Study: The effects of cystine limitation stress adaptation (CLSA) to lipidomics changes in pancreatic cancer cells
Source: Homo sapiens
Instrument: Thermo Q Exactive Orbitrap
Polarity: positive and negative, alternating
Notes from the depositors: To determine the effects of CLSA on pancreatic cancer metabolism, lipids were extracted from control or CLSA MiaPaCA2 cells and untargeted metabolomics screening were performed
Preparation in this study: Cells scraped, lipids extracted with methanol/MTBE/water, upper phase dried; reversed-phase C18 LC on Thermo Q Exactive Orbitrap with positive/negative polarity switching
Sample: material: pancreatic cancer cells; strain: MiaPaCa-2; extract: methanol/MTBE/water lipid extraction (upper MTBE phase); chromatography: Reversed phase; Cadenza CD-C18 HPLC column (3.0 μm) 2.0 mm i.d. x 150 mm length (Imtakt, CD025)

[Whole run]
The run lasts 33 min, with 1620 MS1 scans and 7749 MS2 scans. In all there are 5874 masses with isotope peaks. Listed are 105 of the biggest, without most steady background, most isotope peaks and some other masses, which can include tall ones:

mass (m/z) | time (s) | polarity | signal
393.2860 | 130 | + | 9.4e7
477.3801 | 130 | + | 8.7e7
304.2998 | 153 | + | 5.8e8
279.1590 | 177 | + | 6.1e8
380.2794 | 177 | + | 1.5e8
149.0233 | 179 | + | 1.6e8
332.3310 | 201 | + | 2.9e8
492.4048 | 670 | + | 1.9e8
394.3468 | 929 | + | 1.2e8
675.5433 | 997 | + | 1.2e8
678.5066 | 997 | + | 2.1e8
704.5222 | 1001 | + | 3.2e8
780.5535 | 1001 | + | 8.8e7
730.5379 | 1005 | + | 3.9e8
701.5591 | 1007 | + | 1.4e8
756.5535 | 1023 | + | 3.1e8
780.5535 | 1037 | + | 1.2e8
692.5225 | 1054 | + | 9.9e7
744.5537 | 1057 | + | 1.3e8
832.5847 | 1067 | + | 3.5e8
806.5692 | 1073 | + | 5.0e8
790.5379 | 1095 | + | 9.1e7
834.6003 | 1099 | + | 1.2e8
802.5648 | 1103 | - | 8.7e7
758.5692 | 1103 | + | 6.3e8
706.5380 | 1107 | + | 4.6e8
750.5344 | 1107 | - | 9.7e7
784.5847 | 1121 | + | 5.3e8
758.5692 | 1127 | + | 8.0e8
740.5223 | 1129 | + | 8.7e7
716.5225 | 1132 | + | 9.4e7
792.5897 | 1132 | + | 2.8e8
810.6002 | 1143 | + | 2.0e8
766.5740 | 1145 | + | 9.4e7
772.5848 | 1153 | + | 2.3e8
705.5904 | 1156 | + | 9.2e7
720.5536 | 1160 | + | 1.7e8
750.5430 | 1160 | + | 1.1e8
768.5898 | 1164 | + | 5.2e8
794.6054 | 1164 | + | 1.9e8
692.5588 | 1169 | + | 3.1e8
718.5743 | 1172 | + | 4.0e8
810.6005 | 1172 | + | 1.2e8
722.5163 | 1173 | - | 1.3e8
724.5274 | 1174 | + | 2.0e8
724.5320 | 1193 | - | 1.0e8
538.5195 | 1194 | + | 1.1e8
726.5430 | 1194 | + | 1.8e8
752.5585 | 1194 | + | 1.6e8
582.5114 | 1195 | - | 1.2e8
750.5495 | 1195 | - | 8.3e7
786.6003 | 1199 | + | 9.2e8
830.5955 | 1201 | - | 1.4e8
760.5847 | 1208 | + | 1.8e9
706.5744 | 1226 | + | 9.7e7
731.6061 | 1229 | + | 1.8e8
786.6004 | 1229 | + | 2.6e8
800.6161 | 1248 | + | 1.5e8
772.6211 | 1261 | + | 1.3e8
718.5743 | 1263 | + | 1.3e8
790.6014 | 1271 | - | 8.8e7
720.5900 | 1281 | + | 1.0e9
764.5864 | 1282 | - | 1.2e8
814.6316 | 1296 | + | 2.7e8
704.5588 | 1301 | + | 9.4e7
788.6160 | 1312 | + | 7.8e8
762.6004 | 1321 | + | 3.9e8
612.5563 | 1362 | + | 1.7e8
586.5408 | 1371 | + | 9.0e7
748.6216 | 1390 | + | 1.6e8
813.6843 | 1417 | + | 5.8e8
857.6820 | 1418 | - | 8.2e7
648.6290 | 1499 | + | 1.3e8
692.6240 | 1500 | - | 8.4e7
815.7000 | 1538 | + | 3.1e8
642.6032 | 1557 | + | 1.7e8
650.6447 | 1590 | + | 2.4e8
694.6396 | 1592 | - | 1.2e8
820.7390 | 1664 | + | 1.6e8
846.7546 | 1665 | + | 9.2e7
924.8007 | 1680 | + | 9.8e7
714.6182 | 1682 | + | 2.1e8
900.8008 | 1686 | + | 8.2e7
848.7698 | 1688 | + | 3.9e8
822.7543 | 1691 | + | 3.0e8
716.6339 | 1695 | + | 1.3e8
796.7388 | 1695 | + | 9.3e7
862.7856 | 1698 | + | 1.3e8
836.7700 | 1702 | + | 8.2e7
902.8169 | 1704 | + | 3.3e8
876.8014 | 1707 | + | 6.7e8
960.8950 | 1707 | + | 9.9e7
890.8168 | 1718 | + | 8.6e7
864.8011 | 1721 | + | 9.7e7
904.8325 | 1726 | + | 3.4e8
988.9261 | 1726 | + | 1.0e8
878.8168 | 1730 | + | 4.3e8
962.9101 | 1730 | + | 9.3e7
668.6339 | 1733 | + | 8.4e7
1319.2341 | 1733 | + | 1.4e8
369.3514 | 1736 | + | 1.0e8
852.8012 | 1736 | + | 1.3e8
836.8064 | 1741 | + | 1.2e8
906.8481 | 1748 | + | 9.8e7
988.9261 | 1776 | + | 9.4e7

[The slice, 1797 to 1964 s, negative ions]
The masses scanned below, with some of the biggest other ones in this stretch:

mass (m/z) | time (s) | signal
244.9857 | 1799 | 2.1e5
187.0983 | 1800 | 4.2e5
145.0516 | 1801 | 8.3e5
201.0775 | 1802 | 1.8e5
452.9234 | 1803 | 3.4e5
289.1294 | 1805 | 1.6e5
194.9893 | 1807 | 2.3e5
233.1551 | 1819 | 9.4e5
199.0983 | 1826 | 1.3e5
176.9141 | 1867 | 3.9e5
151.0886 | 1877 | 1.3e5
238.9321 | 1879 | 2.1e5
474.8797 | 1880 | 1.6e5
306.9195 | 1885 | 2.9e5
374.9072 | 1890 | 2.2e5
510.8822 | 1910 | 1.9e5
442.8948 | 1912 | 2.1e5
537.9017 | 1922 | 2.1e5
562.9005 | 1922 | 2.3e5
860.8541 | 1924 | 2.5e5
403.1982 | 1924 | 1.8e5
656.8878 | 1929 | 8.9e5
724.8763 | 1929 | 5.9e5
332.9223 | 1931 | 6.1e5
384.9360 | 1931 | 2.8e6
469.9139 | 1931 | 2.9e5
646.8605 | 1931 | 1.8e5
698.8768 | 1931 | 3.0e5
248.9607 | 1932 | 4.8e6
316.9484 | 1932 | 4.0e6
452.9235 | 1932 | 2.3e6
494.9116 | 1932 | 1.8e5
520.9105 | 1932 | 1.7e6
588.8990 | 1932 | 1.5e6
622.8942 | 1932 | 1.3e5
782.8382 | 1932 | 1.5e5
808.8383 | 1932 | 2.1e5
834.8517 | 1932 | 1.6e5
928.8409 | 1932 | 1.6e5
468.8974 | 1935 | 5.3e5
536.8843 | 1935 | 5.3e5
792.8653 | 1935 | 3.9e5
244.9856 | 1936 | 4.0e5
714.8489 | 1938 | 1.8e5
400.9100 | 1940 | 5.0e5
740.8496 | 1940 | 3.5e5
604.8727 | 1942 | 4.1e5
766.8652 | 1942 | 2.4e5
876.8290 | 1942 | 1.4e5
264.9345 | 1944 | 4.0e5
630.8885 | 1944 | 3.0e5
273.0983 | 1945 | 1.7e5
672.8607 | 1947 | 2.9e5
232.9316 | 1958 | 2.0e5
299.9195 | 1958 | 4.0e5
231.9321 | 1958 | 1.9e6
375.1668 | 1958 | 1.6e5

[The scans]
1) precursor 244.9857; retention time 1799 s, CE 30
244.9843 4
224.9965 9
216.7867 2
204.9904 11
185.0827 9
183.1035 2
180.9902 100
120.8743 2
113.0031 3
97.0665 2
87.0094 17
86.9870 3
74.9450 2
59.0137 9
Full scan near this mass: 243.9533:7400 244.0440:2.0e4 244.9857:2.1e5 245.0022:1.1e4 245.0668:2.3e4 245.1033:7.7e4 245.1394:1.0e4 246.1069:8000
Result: Tentative formulas, best first: C8H6O7P-, score 0.86. The first would be C8H7O7P as [M-H]-. Assuming C8H6O7P-: fragment formulas: 87.0094 C3H3O3-, 59.0137 C2H3O2-.

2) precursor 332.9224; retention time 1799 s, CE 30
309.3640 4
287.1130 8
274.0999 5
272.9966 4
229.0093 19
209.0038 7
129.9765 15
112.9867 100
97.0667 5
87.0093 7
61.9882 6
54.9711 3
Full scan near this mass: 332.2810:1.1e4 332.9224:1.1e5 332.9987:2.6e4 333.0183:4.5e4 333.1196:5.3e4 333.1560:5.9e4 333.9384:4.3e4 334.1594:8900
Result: Likely inorganic or metal-containing ion. (p = 0.80) The spectrum may be mixed.

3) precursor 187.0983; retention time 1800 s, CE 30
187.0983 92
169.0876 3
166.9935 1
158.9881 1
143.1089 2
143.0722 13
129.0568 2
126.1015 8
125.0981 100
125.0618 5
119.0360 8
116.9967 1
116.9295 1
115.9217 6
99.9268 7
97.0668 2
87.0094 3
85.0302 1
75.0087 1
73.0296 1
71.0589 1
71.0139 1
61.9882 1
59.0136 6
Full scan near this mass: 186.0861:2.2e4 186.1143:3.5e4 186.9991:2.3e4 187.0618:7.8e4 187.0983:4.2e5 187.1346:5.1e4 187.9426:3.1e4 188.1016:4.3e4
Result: Ion formula probably C9H15O4-. This spectrum alone may not be enough to confirm it. (p = 0.63).
Peak assignments:
59.0136: C2H3O2-
119.0360: C4H7O4- (loss of C5H8)
125.0618: C7H9O2- (loss of C2H6O2)
125.0981: C8H13O- (loss of CH2O3)
143.0722: C7H11O3- (loss of C2H4O)
187.0983: C9H15O4- (precursor)

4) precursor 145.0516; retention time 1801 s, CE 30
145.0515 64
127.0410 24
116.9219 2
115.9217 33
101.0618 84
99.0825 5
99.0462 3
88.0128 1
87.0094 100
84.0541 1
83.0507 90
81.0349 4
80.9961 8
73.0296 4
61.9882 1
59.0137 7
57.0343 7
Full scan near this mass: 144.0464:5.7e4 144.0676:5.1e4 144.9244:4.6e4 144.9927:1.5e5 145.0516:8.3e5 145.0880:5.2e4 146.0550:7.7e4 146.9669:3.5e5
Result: Ion formula probably C6H9O4-. (p = 0.90).
Peak assignments:
57.0343: C3H5O- (loss of C3H4O3)
59.0137: C2H3O2- (loss of C4H6O2)
83.0507: C5H7O- (loss of CH2O3)
87.0094: C3H3O3- (loss of C3H6O)
101.0618: C5H9O2- (loss of CO2)
127.0410: C6H7O3- (loss of H2O)
145.0515: C6H9O4- (precursor)

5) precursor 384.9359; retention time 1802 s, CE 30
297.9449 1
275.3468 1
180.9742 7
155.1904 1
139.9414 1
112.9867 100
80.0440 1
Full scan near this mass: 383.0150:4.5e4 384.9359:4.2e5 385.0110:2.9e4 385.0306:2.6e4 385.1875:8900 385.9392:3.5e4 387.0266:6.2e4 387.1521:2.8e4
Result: Likely inorganic or metal-containing ion. (p = 0.65)

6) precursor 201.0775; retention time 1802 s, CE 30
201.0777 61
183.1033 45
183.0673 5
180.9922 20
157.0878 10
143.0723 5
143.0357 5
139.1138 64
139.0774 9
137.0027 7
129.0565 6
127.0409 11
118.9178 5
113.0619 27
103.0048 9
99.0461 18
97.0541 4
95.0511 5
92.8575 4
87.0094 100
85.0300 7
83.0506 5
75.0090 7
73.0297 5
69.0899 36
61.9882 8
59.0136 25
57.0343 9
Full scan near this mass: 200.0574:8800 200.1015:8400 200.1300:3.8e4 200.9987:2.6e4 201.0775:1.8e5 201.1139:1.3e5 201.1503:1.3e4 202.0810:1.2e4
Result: Ion formula probably C9H13O5-. (p = 0.85).
Peak assignments:
57.0343: C3H5O-
59.0136: C2H3O2-
73.0297: C3H5O2-
75.0090: C2H3O3-
83.0506: C5H7O-
85.0300: C4H5O2-
87.0094: C3H3O3-
95.0511: C6H7O-
99.0461: C5H7O2-
113.0619: C6H9O2- (loss of C3H4O3)
127.0409: C6H7O3- (loss of C3H6O2)
129.0565: C6H9O3- (loss of C3H4O2)
139.0774: C8H11O2- (loss of CH2O3)
143.0357: C6H7O4- (loss of C3H6O)
143.0723: C7H11O3- (loss of C2H2O2)
157.0878: C8H13O3- (loss of CO2)
183.0673: C9H11O4- (loss of H2O)
201.0777: C9H13O5- (precursor)

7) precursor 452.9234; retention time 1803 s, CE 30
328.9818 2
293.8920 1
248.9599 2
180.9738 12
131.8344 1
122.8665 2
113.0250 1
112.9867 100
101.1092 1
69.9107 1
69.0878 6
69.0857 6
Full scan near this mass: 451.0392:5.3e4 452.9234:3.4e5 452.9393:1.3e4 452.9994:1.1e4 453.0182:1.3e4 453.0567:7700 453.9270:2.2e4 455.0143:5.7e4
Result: Likely inorganic or metal-containing ion. (p = 0.80)

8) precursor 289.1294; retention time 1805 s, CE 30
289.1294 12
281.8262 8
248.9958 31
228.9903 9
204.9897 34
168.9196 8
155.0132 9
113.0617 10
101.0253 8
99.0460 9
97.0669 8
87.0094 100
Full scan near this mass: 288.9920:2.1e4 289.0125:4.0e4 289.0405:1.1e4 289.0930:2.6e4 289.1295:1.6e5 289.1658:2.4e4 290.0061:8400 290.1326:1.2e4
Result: Ion formula probably C13H21O7-. This scan alone may not settle the call. (p = 0.70).
Peak assignments:
87.0094: C3H3O3-
97.0669: C6H9O-
99.0460: C5H7O2-
101.0253: C4H5O3-
113.0617: C6H9O2-
289.1294: C13H21O7- (precursor)

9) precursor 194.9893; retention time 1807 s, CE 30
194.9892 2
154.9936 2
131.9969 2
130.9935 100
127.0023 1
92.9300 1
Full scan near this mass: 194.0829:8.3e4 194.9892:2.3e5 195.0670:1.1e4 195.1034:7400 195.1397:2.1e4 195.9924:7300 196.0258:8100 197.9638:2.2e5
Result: Tentative formulas, best first: C5H8O4PS-, score 0.16.

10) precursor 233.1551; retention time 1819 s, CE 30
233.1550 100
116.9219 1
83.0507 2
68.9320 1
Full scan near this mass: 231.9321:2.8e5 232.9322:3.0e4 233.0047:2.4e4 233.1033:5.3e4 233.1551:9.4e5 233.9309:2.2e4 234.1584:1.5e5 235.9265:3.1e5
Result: The ion is C15H21O2-.

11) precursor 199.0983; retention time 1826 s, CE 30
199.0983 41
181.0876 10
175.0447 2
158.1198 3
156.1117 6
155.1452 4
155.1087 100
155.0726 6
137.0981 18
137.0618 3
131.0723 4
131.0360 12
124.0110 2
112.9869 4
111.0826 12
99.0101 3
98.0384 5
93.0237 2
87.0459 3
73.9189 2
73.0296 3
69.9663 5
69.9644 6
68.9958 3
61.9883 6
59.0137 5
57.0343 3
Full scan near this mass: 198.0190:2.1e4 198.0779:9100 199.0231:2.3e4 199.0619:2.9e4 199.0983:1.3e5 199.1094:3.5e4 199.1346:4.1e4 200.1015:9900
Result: Ion formula probably C10H15O4-. This spectrum alone may not be enough to confirm it. (p = 0.72).
Peak assignments:
59.0137: C2H3O2-
111.0826: C7H11O- (loss of C3H4O3)
131.0360: C5H7O4- (loss of C5H8)
131.0723: C6H11O3- (loss of C4H4O)
137.0981: C9H13O- (loss of CH2O3)
155.1087: C9H15O2- (loss of CO2)
181.0876: C10H13O3- (loss of H2O)
199.0983: C10H15O4- (precursor)
Ranked candidates for C10H16O4 [M-H]-:
2-hydroxy-6-oxo-3-prop-1-en-2-ylheptanoic acid, C=C(C)C(CCC(C)=O)C(O)C(=O)O 0.12
none of these 0.88

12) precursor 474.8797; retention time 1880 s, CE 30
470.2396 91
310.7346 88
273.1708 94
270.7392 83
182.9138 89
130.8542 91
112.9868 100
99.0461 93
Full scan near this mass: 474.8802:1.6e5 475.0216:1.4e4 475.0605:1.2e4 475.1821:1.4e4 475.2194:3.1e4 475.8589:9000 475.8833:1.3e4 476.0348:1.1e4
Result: Likely inorganic or metal-containing ion. (p = 0.65)

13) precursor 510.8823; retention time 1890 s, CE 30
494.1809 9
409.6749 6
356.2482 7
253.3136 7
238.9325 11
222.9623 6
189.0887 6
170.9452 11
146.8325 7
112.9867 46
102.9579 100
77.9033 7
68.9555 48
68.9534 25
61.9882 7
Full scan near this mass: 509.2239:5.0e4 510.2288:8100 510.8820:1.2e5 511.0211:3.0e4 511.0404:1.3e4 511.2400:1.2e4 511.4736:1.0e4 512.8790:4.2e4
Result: Likely inorganic or metal-containing ion. (p = 0.65)

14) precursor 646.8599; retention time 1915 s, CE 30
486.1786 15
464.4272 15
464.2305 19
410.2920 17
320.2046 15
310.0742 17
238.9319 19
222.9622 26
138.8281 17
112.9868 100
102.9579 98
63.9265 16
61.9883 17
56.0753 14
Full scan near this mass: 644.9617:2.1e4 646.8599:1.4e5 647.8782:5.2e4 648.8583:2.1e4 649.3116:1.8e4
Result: Likely inorganic or metal-containing ion. This scan alone may not settle the call. (p = 0.77)

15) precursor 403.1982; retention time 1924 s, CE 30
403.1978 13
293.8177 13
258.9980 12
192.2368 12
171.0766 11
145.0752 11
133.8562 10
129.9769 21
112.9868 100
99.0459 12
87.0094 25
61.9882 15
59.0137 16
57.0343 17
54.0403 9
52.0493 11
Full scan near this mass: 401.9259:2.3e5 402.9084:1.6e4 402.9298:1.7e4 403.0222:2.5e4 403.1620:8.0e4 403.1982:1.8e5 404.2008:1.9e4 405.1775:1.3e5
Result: Ion formula probably C19H31O9-. This spectrum alone may not be enough to confirm it.

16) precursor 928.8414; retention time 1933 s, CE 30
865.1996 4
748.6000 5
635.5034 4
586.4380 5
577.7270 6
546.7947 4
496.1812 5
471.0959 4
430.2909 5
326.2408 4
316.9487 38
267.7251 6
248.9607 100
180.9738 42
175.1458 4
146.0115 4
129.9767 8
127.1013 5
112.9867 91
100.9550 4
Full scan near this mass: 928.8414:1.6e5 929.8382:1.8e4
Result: Reads as salt cluster ion (C14H10O24F6Na11-). (p = 0.85)

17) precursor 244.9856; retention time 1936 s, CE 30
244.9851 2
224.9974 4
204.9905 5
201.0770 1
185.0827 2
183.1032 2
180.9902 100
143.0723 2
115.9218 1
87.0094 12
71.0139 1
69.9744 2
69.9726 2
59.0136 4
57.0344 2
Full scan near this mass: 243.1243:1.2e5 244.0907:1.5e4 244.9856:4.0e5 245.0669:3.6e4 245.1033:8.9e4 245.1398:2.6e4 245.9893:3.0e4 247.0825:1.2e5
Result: Ion C8H6O7P-; neutral C8H7O7P, RDBE 6; structure open.
Peak assignments:
59.0136: C2H3O2-
87.0094: C3H3O3-
244.9851: C8H6O7P- (precursor)

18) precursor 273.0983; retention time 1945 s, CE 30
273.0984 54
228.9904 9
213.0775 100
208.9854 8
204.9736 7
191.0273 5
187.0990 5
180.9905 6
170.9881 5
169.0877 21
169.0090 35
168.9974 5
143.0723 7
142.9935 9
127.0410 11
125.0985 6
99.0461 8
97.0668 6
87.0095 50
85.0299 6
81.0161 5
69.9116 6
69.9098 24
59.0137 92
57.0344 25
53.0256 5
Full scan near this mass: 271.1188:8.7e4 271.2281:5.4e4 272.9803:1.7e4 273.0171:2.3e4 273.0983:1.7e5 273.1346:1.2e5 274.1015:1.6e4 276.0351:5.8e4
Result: The ion is C12H17O7-. This scan alone may not settle the call. (p = 0.97).
Peak assignments:
57.0344: C3H5O-
59.0137: C2H3O2-
85.0299: C4H5O2-
87.0095: C3H3O3-
97.0668: C6H9O-
99.0461: C5H7O2-
127.0410: C6H7O3-
143.0723: C7H11O3-
169.0877: C9H13O3-
213.0775: C10H13O5- (loss of C2H4O2)
273.0984: C12H17O7- (precursor)

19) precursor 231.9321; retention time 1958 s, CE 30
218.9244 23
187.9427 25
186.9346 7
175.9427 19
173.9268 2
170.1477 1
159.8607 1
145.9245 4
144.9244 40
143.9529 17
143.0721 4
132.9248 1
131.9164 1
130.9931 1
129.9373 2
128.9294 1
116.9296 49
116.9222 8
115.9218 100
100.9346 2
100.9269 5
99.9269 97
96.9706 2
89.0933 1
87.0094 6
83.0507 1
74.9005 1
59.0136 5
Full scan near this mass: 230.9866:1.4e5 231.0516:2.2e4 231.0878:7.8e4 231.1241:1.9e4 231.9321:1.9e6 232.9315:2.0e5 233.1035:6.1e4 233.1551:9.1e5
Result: Likely inorganic or metal-containing ion. (p = 0.80)

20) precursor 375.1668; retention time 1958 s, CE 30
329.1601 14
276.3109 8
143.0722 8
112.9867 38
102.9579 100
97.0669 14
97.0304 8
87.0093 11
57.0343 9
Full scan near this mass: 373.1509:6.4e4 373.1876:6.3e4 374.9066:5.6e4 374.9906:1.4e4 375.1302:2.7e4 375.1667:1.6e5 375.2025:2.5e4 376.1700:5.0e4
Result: By mass alone: 143.0722 C7H11O3-, 87.0093 C3H3O3-, 57.0343 C3H5O-.

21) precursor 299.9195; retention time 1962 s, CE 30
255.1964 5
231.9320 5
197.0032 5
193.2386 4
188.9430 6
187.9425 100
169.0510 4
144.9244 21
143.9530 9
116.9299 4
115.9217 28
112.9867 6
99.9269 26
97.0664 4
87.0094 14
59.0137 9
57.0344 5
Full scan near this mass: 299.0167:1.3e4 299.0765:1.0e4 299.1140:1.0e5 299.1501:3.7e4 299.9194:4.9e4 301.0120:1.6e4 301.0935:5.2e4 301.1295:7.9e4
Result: By mass alone: 87.0094 C3H3O3-, 59.0137 C2H3O2-.

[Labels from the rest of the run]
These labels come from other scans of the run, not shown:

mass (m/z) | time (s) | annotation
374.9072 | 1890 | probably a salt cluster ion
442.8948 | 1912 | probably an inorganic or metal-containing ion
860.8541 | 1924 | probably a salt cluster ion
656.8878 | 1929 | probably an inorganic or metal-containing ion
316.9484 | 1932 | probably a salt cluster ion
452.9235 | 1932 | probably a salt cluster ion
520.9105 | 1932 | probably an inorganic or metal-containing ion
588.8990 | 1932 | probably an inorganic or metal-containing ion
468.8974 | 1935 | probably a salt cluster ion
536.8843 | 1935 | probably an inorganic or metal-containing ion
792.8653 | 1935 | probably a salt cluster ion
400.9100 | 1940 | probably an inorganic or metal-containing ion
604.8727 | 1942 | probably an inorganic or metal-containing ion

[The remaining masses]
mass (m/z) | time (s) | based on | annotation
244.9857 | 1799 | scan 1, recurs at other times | unknown (perhaps background, or a peak's tail)
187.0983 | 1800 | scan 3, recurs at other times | tentatively C9H15O4- (perhaps background, or a peak's tail)
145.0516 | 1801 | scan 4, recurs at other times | tentatively C6H9O4- (perhaps background, or a peak's tail)
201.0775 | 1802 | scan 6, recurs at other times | tentatively C9H13O5- (perhaps background, or a peak's tail)
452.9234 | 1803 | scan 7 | probably an inorganic or metal-containing ion
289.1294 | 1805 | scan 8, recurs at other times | tentatively C13H21O7- (perhaps background, or a peak's tail)
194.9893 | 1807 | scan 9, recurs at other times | unknown (perhaps background, or a peak's tail)
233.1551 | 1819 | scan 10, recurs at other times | probably C15H21O2- (perhaps background, or a peak's tail)
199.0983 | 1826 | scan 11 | tentatively C10H15O4-
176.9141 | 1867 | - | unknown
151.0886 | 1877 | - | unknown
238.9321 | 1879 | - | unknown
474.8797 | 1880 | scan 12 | probably an inorganic or metal-containing ion
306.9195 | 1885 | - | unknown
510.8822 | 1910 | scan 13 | probably an inorganic or metal-containing ion
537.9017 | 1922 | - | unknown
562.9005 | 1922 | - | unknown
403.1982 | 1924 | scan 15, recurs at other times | tentatively C19H31O9- (perhaps background, or a peak's tail)
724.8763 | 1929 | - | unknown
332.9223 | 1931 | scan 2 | probably an inorganic or metal-containing ion
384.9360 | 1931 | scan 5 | probably an inorganic or metal-containing ion
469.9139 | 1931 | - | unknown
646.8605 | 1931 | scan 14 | probably an inorganic or metal-containing ion
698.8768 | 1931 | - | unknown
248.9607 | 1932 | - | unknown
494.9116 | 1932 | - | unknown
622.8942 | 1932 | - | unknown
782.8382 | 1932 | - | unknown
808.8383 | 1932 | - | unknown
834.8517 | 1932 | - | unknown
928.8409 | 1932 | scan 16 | probably a salt cluster ion
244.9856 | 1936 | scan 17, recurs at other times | C8H6O7P- (perhaps background, or a peak's tail)
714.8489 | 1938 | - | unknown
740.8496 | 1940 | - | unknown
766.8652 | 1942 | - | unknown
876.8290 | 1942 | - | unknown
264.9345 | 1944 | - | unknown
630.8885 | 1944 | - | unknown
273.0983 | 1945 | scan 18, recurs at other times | probably C12H17O7- (perhaps background, or a peak's tail)
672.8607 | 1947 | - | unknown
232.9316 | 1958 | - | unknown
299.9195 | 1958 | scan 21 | unknown
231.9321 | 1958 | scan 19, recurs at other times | probably an inorganic or metal-containing ion (perhaps background, or a peak's tail)
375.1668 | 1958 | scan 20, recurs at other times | unknown (perhaps background, or a peak's tail)